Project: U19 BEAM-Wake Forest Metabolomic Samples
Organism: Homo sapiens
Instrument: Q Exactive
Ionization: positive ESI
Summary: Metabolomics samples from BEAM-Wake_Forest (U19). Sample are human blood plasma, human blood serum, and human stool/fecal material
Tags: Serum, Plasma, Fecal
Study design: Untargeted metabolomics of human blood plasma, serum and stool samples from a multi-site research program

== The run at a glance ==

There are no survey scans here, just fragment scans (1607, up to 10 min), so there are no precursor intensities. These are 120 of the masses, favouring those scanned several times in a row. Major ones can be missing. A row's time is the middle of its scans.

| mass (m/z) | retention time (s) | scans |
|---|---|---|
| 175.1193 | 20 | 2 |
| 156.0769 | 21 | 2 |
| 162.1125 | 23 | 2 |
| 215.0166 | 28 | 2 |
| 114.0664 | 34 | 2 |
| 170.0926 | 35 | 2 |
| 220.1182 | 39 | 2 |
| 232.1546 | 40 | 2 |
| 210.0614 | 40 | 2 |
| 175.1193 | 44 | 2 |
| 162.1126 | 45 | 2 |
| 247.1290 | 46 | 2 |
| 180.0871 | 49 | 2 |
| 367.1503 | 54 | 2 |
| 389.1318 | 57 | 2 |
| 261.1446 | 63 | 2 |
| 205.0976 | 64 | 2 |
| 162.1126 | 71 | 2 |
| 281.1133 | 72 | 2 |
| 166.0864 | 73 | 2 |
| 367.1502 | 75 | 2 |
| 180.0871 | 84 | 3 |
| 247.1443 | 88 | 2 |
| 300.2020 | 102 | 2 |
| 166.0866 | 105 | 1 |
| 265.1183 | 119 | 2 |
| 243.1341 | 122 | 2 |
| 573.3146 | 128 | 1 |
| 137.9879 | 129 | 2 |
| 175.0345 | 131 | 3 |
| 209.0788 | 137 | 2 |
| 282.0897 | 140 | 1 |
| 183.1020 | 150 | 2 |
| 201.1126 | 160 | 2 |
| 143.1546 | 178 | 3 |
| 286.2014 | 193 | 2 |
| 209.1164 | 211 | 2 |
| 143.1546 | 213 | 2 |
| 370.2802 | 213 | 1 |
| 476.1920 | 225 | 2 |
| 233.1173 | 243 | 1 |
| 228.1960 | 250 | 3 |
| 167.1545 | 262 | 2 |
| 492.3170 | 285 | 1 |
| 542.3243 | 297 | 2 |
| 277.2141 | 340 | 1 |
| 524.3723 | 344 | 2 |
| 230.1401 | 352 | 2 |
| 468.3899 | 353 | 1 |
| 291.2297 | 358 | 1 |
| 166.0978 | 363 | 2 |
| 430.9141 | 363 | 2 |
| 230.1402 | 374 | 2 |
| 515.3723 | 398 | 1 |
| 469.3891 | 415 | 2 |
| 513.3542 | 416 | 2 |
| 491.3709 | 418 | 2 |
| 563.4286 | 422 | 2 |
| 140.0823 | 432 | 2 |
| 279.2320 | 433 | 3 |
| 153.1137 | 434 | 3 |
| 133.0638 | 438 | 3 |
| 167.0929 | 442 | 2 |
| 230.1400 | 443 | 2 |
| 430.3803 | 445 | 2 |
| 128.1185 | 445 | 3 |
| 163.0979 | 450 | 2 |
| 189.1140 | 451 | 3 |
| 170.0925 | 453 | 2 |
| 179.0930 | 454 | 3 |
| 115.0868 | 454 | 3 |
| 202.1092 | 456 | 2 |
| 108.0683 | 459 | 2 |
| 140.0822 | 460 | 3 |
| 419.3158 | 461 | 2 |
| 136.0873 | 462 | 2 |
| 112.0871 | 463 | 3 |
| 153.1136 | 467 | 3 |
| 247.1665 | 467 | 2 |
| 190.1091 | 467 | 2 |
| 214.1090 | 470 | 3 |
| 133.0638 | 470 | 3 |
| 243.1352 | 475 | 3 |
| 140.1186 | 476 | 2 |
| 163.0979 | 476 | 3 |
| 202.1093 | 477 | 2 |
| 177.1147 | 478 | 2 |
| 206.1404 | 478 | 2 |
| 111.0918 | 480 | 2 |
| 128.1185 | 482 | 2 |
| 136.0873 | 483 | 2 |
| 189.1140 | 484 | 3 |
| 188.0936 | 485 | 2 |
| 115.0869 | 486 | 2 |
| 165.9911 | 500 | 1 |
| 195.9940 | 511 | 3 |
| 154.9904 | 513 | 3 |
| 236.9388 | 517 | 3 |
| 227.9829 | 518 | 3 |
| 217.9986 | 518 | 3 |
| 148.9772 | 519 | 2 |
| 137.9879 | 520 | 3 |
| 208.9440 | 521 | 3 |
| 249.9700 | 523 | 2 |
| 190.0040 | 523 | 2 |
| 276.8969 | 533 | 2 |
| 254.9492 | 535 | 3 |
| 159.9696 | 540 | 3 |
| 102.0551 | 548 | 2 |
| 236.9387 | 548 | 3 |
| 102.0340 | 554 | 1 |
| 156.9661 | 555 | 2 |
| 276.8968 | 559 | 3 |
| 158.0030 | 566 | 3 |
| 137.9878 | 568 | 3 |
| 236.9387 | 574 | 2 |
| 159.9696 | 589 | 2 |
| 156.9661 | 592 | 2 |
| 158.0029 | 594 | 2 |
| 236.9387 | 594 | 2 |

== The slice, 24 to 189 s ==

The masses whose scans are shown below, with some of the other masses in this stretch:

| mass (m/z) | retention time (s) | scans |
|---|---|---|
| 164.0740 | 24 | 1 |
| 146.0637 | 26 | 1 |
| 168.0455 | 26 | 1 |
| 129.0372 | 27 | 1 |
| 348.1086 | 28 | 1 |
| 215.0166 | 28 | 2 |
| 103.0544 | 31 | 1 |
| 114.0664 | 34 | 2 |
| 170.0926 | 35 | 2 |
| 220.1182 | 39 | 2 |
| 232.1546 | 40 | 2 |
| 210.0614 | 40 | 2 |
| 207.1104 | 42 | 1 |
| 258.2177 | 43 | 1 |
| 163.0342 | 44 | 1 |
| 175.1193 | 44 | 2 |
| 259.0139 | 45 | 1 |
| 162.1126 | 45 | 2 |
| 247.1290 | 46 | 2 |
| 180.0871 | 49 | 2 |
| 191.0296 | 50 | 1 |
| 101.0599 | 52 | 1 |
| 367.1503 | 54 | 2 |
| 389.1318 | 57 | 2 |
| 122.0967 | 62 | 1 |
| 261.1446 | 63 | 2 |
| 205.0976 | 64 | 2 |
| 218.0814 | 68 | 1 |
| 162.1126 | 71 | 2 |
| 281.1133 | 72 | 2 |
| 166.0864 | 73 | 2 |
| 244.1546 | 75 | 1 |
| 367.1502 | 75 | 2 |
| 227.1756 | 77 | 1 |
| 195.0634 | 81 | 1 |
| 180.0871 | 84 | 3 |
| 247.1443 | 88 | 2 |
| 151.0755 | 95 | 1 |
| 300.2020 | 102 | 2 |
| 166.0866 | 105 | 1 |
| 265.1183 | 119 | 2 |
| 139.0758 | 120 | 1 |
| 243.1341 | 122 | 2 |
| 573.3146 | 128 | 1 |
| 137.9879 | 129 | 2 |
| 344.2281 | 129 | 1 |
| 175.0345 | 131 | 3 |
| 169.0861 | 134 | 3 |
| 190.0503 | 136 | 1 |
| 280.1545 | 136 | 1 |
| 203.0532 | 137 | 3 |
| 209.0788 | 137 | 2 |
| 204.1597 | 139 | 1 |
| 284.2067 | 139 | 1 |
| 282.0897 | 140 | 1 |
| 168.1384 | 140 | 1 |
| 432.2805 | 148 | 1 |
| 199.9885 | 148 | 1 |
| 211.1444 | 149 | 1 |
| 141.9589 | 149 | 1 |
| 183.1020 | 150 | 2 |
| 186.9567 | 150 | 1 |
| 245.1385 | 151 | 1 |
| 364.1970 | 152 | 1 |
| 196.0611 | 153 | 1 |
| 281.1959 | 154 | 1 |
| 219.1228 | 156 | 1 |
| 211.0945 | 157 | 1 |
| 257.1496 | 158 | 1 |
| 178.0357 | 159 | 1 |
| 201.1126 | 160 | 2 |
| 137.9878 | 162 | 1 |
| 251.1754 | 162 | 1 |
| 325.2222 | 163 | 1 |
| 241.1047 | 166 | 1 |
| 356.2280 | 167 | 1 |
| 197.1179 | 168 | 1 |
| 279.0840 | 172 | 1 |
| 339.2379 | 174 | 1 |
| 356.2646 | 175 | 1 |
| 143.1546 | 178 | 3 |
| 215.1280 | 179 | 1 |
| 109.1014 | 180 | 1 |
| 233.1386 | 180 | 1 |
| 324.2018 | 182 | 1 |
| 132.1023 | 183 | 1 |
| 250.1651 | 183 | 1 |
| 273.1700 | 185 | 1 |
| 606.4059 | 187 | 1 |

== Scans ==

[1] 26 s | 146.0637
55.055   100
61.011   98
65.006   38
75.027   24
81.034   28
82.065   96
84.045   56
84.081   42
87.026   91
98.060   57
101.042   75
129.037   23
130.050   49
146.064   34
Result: Tentatively 5-methylsulfinylpentyl nitrile, C[S+]([O-])CCCCC#N (C6H11NOS, [M+H]+). Class: Sulfoxides.
Possible structures for C6H11NOS [M+H]+ (probability): 5-methylsulfinylpentyl nitrile, C[S+]([O-])CCCCC#N: 0.63; something else: 0.37
Annotated peaks: 146.064 = C6H12NOS+ (precursor); 129.037 = C6H9OS+ loss of NH3; 101.042 = C5H9S+ loss of CH3NO; 98.060 = C5H8NO+ loss of CH4S; 87.026 = C4H7S+ loss of C2H5NO; 84.081 = C5H10N+ loss of CH2OS; 84.045 = C4H6NO+ loss of C2H6S; 82.065 = C5H8N+ loss of CH4OS; 81.034 = C5H5O+; 75.027 = C3H7S+ loss of C3H5NO; 65.006 = CH5OS+ loss of C5H7N; 61.011 = C2H5S+ loss of C4H7NO; 55.055 = C4H7+ loss of C2H5NOS

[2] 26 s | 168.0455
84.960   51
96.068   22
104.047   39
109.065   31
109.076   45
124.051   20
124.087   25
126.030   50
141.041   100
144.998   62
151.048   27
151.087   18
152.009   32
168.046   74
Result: Appears at about the same time as scan 1, and the two masses fit one molecule, C6H11NOS, as [M+H]+ there and [M+Na]+ here. That would make the ion C6H11NNaOS+.

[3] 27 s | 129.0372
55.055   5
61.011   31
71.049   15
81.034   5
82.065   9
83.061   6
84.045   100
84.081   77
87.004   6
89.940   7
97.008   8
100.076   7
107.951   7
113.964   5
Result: Elutes with scan 1, and together they fit one molecule, C6H11NOS, as [M+H]+ there and [M+H-NH3]+ here. From this scan alone: Fragments with one fitting formula: 83.061 C4H7N2+, 81.034 C5H5O+, 71.049 C4H7O+, 55.055 C4H7+. No confident formula. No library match.

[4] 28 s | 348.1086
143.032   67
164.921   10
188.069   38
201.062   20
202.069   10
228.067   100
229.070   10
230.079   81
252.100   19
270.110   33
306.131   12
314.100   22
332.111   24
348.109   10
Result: Ion C12H23NNaO7S+, likely [M+Na]+ of C12H23NO7S; structure open. Another ion of the same compound would help confirm this.
Annotated peaks: 348.109 = C12H23NNaO7S+ (precursor); 228.067 = C8H15NNaO3S+; 202.069 = C6H13NNaO5+; 143.032 = C4H8NaO4+

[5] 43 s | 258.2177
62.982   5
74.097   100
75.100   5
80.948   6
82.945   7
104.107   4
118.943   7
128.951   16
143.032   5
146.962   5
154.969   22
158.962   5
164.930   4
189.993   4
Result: Ion C13H28N3O2+, likely [M+H]+ of C13H27N3O2; structure open. A better scan would help confirm this.
Possible structures for C13H27N3O2 [M+H]+ (probability): N-[4-[3-(propanoylamino)propylamino]butyl]propanamide, CCC(=O)NCCCCNCCCNC(=O)CC: 0.24; something else: 0.76
Annotated peaks: 104.107 = C5H14NO+; 74.097 = C4H12N+

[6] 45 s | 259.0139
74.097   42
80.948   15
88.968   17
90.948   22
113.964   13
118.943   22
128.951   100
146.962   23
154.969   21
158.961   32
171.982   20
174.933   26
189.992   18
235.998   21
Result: Likely inorganic or metal-containing ion.

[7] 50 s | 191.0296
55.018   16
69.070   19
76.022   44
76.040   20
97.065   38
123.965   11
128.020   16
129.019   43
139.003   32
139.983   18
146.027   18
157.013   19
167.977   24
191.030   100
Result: Fragments with one fitting formula: 76.040 C2H6NO2+. No confident formula. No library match.

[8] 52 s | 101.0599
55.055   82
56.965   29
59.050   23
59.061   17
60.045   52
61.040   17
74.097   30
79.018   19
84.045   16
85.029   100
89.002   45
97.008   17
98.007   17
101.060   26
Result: Composition C5H9O2+; not identified further. Possibly formed in the source.

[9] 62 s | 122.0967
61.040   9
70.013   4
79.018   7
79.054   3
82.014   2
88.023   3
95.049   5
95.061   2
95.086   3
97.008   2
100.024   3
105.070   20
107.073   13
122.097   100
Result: Best ion formula, uncertain: C8H12N+. A better scan would help confirm this.
Annotated peaks: 122.097 = C8H12N+ (precursor); 107.073 = C7H9N+•; 105.070 = C8H9+ loss of NH3; 95.086 = C7H11+ loss of HCN; 79.054 = C6H7+ loss of C2H5N

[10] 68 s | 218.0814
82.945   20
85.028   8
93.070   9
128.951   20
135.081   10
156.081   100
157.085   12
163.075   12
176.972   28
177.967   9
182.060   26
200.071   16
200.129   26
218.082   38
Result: Best ion formula, uncertain: C12H12NO3+.
Annotated peaks: 218.082 = C12H12NO3+ (precursor); 200.071 = C12H10NO2+ loss of H2O; 182.060 = C12H8NO+ loss of 2 H2O; 163.075 = C10H11O2+ loss of C2HNO; 156.081 = C11H10N+ loss of CH2O3; 135.081 = C9H11O+ loss of C3HNO2; 93.070 = C7H9+; 85.028 = C4H5O2+

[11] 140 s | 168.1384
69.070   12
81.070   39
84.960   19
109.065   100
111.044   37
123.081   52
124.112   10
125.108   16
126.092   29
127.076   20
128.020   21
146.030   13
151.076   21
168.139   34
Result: Ion C10H18NO+, likely [M+H]+ of C10H17NO; structure open.
Annotated peaks: 168.139 = C10H18NO+ (precursor); 126.092 = C7H12NO+ loss of C3H6; 124.112 = C8H14N+ loss of C2H4O; 123.081 = C8H11O+ loss of C2H7N; 109.065 = C7H9O+ loss of C3H9N; 81.070 = C6H9+ loss of C4H9NO; 69.070 = C5H9+ loss of C5H9NO

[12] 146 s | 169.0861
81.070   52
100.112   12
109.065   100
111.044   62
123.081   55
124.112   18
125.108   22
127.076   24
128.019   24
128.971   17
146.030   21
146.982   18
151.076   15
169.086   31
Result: Ion C9H13O3+, likely [M+H]+ of C9H12O3; structure open.
Annotated peaks: 169.086 = C9H13O3+ (precursor); 151.076 = C9H11O2+ loss of H2O; 127.076 = C7H11O2+ loss of C2H2O; 123.081 = C8H11O+ loss of CH2O2; 111.044 = C6H7O2+ loss of C3H6O; 109.065 = C7H9O+ loss of C2H4O2; 81.070 = C6H9+ loss of C3H4O3

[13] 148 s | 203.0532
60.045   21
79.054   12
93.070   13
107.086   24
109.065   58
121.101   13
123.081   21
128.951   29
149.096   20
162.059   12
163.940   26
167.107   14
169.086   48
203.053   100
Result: Fragments with one fitting formula: 79.054 C6H7+, 60.045 C2H6NO+. No confident formula. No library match.

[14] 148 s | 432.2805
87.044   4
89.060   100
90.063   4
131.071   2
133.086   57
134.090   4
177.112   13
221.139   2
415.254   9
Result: Likely Nonaethylene glycol, OCCOCCOCCOCCOCCOCCOCCOCCOCCO (C18H38O10, [M+NH4]+). Class: Organooxygen compounds.
Possible structures for C18H38O10 [M+NH4]+ (probability): Nonaethylene glycol, OCCOCCOCCOCCOCCOCCOCCOCCOCCO: 0.88; something else: 0.12
Annotated peaks: 415.254 = C18H39O10+ loss of NH3; 177.112 = C8H17O4+; 133.086 = C6H13O3+; 89.060 = C4H9O2+; 87.044 = C4H7O2+

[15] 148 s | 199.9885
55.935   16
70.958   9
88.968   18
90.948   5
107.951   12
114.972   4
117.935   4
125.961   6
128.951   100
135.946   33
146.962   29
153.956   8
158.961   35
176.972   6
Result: Likely inorganic or metal-containing ion.

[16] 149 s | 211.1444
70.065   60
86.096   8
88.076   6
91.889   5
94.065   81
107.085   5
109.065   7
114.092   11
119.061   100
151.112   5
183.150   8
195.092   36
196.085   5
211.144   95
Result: Ion C11H19N2O2+, likely [M+H]+ of C11H18N2O2; structure open. Class: Carboxylic acids and derivatives.
Annotated peaks: 211.144 = C11H19N2O2+ (precursor); 183.150 = C10H19N2O+ loss of CO; 151.112 = C10H15O+ loss of CH4N2O; 114.092 = C6H12NO+ loss of C5H7NO; 109.065 = C7H9O+; 107.085 = C8H11+; 94.065 = C6H8N+; 88.076 = C4H10NO+; 86.096 = C5H12N+; 70.065 = C4H8N+

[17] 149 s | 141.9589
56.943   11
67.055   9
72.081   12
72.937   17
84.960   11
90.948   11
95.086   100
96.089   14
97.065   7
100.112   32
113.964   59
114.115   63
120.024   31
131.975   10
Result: Probably not a sample metabolite as such: iron adduct ion, FeC3H4NO2+. A better scan would help confirm this.

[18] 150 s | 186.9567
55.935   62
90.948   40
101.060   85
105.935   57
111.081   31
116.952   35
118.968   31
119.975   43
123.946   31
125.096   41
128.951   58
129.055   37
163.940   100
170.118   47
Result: Likely inorganic or metal-containing ion.

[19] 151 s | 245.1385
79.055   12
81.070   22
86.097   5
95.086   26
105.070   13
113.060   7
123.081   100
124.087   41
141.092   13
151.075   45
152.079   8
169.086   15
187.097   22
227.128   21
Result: Ion C12H21O5+, likely [M+H]+ of C12H20O5; structure open.
Annotated peaks: 227.128 = C12H19O4+ loss of H2O; 187.097 = C9H15O4+ loss of C3H6O; 169.086 = C9H13O3+ loss of C3H8O2; 151.075 = C9H11O2+; 141.092 = C8H13O2+; 123.081 = C8H11O+; 113.060 = C6H9O2+; 105.070 = C8H9+; 95.086 = C7H11+; 81.070 = C6H9+; 79.055 = C6H7+

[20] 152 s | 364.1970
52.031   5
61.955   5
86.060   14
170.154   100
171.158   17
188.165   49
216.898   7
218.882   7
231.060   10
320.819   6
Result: Ion C16H30NO8+, likely [M+H]+ of C16H29NO8; structure open.
Annotated peaks: 188.165 = C10H22NO2+; 170.154 = C10H20NO+; 86.060 = C4H8NO+

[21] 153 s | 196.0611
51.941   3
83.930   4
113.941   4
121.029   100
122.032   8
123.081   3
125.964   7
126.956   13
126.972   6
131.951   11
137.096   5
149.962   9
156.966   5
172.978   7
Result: Composition C9H10NO4+; not identified further.
Annotated peaks: 121.029 = C7H5O2+ loss of C2H5NO2

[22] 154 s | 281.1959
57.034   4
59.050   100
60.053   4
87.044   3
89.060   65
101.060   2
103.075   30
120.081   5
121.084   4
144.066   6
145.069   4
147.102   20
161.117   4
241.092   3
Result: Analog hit: PPG (5) | CC(O)COC(C)COC(C)COC(C)COC(C)CO | [M+H]+ | delta -28.0313 | -C2H4. Likely C13H28O6, observed as [M+H]+. The link is tentative.
Annotated peaks: 147.102 = C7H15O3+; 89.060 = C4H9O2+; 87.044 = C4H7O2+; 59.050 = C3H7O+; 57.034 = C3H5O+

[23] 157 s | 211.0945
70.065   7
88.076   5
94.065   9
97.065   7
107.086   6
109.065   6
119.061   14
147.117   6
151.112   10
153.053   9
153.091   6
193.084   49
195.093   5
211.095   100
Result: Precursor loses H2O to 193.084. Fragments with one fitting formula: 119.061 C7H7N2+, 97.065 C6H9O+, 94.065 C6H8N+, 88.076 C4H10NO+, 70.065 C4H8N+. Ranked ion formulas (unconfirmed): C7H11N6O2+, score 0.15. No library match.

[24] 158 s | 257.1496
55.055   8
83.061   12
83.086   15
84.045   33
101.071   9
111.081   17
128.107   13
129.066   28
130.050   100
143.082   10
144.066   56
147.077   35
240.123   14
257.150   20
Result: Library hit: CCCCC=CC(=O)NC(CCC(N)=O)C(=O)O; C12H20N2O4; [M+H]+.
Annotated peaks: 257.150 = C12H21N2O4+ (precursor); 240.123 = C12H18NO4+ loss of NH3; 147.077 = C5H11N2O3+; 130.050 = C5H8NO3+; 129.066 = C5H9N2O2+; 128.107 = C7H14NO+; 111.081 = C7H11O+; 101.071 = C4H9N2O+; 84.045 = C4H6NO+; 83.086 = C6H11+; 83.061 = C4H7N2+; 55.055 = C4H7+

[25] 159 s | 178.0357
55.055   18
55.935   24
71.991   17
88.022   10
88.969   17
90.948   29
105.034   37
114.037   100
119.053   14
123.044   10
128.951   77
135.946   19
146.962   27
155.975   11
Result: Tentatively sulforaphane, C[S+]([O-])CCCCN=C=S (C6H11NOS2, [M+H]+). Much of the strong signal is not assigned to this ion.

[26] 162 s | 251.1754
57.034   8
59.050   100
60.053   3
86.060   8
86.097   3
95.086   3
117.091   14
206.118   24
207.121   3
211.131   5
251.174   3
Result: Composition C14H23N2O2+; not identified further.
Possible structures for C14H22N2O2 [M+H]+ (probability): Lidocaine-N-Oxide, CC[N+]([O-])(CC)CC(=O)Nc1c(C)cccc1C: 0.11; something else: 0.89
Annotated peaks: 251.174 = C14H23N2O2+ (precursor); 206.118 = C12H16NO2+ loss of C2H7N; 117.091 = C6H13O2+; 86.060 = C4H8NO+; 59.050 = C3H7O+; 57.034 = C3H5O+

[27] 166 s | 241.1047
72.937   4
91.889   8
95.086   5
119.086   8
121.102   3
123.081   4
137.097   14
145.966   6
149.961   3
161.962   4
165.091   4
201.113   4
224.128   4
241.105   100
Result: Ion C10H18NaO5+, likely [M+Na]+ of C10H18O5; structure open. Another ion of the same compound would help confirm this.
Annotated peaks: 241.105 = C10H18NaO5+ (precursor); 201.113 = C10H17O4+ loss of HNaO; 165.091 = C10H13O2+; 137.097 = C9H13O+; 123.081 = C8H11O+; 121.102 = C9H13+; 119.086 = C9H11+; 95.086 = C7H11+

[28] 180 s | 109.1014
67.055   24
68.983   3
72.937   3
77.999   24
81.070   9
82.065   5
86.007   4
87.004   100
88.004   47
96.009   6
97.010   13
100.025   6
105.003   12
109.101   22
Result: Composition C8H13+; not identified further. A better scan would help confirm this. Much of the strong signal is not assigned to this ion.

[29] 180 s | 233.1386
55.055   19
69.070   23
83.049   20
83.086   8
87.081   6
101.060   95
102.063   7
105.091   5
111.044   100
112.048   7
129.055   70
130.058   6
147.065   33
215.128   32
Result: Tentatively neopentyl glycol adipate, CC(C)(CO)COC(=O)CCCCC(=O)O (C11H20O5, [M+H]+). Class: Hydroxy acids and derivatives.
Possible structures for C11H20O5 [M+H]+ (probability): neopentyl glycol adipate, CC(C)(CO)COC(=O)CCCCC(=O)O: 0.51; 6-(3-hydroxypentoxy)-6-oxohexanoic acid, CCC(O)CCOC(=O)CCCCC(=O)O: 0.04; something else: 0.45
Annotated peaks: 215.128 = C11H19O4+ loss of H2O; 147.065 = C6H11O4+ loss of C5H10O; 129.055 = C6H9O3+; 111.044 = C6H7O2+; 105.091 = C5H13O2+; 101.060 = C5H9O2+; 87.081 = C5H11O+; 83.086 = C6H11+; 83.049 = C5H7O+; 69.070 = C5H9+; 55.055 = C4H7+

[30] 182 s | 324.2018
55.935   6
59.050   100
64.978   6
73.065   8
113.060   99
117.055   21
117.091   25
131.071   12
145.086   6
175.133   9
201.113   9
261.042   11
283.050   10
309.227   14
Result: Ion C14H30NO7+, likely [M+NH4]+ of C14H26O7; structure open.
Annotated peaks: 175.133 = C9H19O3+; 145.086 = C7H13O3+; 131.071 = C6H11O3+; 117.091 = C6H13O2+; 117.055 = C5H9O3+; 113.060 = C6H9O2+; 73.065 = C4H9O+; 59.050 = C3H7O+

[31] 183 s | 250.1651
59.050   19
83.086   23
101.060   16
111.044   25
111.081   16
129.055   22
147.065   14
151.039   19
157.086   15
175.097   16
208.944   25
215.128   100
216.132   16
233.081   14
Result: Appears at about the same time as scan 29, and together they fit one molecule, C11H20O5, as [M+H]+ there and [M+NH4]+ here. The ion is then C11H24NO5+.
Annotated peaks: 215.128 = C11H19O4+ loss of H2O + NH3; 175.097 = C8H15O4+ loss of C3H9NO; 157.086 = C8H13O3+; 147.065 = C6H11O4+; 129.055 = C6H9O3+; 111.081 = C7H11O+; 111.044 = C6H7O2+; 101.060 = C5H9O2+; 83.086 = C6H11+; 59.050 = C3H7O+

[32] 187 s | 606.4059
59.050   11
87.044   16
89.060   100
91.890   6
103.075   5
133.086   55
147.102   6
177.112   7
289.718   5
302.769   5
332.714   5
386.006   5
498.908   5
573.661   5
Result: Ion C27H60NO13+, likely [M+NH4]+ of C27H56O13; structure open. Class: Organooxygen compounds.
Annotated peaks: 177.112 = C8H17O4+; 147.102 = C7H15O3+; 133.086 = C6H13O3+; 103.075 = C5H11O2+; 89.060 = C4H9O2+; 87.044 = C4H7O2+; 59.050 = C3H7O+

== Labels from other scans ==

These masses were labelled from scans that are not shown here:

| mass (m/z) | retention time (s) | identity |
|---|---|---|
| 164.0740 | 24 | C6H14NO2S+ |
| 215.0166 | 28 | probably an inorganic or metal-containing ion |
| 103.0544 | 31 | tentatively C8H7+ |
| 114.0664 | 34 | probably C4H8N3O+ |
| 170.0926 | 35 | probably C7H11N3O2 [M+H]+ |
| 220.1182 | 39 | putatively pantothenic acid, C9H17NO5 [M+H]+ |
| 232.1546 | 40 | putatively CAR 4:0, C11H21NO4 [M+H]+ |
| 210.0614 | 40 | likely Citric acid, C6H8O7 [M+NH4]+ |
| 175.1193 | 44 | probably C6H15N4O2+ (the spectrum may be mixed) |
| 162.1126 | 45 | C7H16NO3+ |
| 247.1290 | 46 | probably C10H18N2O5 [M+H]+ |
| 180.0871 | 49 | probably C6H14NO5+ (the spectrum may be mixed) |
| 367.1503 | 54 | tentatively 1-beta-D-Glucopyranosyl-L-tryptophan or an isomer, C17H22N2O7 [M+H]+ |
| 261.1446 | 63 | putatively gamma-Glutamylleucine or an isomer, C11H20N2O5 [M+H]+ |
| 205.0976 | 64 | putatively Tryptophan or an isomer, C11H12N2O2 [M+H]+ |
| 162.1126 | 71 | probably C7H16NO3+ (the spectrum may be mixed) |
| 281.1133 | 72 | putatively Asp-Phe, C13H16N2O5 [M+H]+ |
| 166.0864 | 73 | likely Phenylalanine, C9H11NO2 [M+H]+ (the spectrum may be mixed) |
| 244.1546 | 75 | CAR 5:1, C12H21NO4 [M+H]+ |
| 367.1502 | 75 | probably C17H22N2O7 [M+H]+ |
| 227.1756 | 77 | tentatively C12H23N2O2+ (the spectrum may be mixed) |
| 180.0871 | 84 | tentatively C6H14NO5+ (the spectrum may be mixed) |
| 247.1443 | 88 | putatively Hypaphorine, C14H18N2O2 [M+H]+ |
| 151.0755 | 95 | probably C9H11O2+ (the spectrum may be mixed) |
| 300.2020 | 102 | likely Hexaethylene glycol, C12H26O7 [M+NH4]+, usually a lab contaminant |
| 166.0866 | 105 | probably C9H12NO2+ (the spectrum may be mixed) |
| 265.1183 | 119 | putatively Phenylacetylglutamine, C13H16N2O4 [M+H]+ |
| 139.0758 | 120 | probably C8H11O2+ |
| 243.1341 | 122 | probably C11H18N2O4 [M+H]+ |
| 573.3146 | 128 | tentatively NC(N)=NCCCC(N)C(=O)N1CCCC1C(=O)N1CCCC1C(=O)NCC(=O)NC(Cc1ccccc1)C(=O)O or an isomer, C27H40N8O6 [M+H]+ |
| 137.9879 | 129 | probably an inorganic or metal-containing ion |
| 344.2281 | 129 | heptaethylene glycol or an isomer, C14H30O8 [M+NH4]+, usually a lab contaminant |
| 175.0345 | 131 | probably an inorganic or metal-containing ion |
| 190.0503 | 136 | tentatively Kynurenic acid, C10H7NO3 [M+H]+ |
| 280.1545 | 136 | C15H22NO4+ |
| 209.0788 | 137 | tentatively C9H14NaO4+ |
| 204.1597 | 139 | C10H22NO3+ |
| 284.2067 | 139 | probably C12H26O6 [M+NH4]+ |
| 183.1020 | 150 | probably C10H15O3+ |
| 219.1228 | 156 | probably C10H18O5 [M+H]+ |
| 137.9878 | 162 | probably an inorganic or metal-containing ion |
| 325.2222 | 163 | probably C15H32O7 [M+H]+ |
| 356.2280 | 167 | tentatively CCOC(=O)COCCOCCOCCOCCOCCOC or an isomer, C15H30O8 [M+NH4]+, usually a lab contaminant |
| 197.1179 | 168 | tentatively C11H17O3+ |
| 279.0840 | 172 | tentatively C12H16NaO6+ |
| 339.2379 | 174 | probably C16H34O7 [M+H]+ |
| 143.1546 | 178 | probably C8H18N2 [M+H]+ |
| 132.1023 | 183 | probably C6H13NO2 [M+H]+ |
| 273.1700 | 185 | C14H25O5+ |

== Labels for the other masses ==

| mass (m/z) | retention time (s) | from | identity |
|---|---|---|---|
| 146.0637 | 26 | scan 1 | tentatively 5-methylsulfinylpentyl nitrile, C6H11NOS [M+H]+ |
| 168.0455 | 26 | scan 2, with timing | probably [M+Na]+ of the molecule that gives 146.0637 (tentatively 5-methylsulfinylpentyl nitrile) |
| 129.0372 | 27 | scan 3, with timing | probably [M+H-NH3]+ of the molecule that gives 146.0637 (tentatively 5-methylsulfinylpentyl nitrile) |
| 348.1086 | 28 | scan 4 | probably C12H23NO7S [M+Na]+ |
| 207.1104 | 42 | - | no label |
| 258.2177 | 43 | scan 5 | probably C13H27N3O2 [M+H]+ |
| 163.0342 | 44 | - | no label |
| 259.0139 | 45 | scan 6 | probably an inorganic or metal-containing ion |
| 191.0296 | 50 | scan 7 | no label |
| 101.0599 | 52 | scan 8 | probably C5H9O2+ |
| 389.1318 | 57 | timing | probably [M+Na]+ of the molecule that gives 367.1503 (tentatively 1-beta-D-Glucopyranosyl-L-tryptophan or an isomer) |
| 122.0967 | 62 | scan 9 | tentatively C8H12N+ |
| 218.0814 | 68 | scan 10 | tentatively C12H12NO3+ |
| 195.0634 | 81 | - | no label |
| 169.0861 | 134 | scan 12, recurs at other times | probably C9H12O3 [M+H]+ (perhaps background, or a peak's tail) |
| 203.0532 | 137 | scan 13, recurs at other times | no label (perhaps background, or a peak's tail) |
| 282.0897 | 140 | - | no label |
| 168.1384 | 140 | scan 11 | probably C10H17NO [M+H]+ |
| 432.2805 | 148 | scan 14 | likely Nonaethylene glycol, C18H38O10 [M+NH4]+, usually a lab contaminant |
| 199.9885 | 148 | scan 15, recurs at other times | probably an inorganic or metal-containing ion (perhaps background, or a peak's tail) |
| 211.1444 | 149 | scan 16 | probably C11H18N2O2 [M+H]+ |
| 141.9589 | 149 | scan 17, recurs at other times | probably an iron adduct ion (perhaps background, or a peak's tail) |
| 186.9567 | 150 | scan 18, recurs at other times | probably an inorganic or metal-containing ion (perhaps background, or a peak's tail) |
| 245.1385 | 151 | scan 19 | probably C12H20O5 [M+H]+ |
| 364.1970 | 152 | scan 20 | probably C16H29NO8 [M+H]+ |
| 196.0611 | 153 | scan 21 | C9H10NO4+ |
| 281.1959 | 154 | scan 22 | probably C13H28O6 [M+H]+ |
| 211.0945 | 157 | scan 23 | no label |
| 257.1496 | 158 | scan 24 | putatively CCCCC=CC(=O)NC(CCC(N)=O)C(=O)O, C12H20N2O4 [M+H]+ |
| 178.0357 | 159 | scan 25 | tentatively sulforaphane, C6H11NOS2 [M+H]+ (the spectrum may be mixed) |
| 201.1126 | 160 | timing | probably [M+H-H2O]+ of the molecule that gives 219.1228 (C10H18O5) |
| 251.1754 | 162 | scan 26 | C14H23N2O2+ |
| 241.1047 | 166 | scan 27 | probably C10H18O5 [M+Na]+ |
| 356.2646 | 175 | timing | probably [M+NH4]+ of the molecule that gives 339.2379 (C16H34O7) |
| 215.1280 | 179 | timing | probably [M+H-H2O]+ of the molecule that gives 233.1386 (tentatively neopentyl glycol adipate), usually a lab contaminant |
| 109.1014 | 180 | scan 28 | probably C8H13+ (the spectrum may be mixed) |
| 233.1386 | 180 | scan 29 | tentatively neopentyl glycol adipate, C11H20O5 [M+H]+, usually a lab contaminant |
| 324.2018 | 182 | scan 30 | probably C14H26O7 [M+NH4]+ |
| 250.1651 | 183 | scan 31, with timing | probably [M+NH4]+ of the molecule that gives 233.1386 (tentatively neopentyl glycol adipate), usually a lab contaminant |
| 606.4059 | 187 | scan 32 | probably C27H56O13 [M+NH4]+, in a PEG-type series, so probably a contaminant |

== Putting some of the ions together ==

- At 26 s, 3 masses probably come from one molecule, tentatively 5-methylsulfinylpentyl nitrile (C6H11NOS): 146.0637 [M+H]+, 168.0455 [M+Na]+ and 129.0372 [M+H-NH3]+.
- At 54 s, 2 masses probably come from one molecule, tentatively 1-beta-D-Glucopyranosyl-L-tryptophan or an isomer (C17H22N2O7): 367.1503 [M+H]+ and 389.1318 [M+Na]+.
- At 156 s, 2 masses probably come from one molecule, C10H18O5: 219.1228 [M+H]+ and 201.1126 [M+H-H2O]+.
- At 174 s, 2 masses probably come from one molecule, C16H34O7: 339.2379 [M+H]+ and 356.2646 [M+NH4]+.
- At 180 s, 3 masses probably come from one molecule, tentatively neopentyl glycol adipate (C11H20O5), usually a lab contaminant: 233.1386 [M+H]+, 250.1651 [M+NH4]+ and 215.1280 [M+H-H2O]+.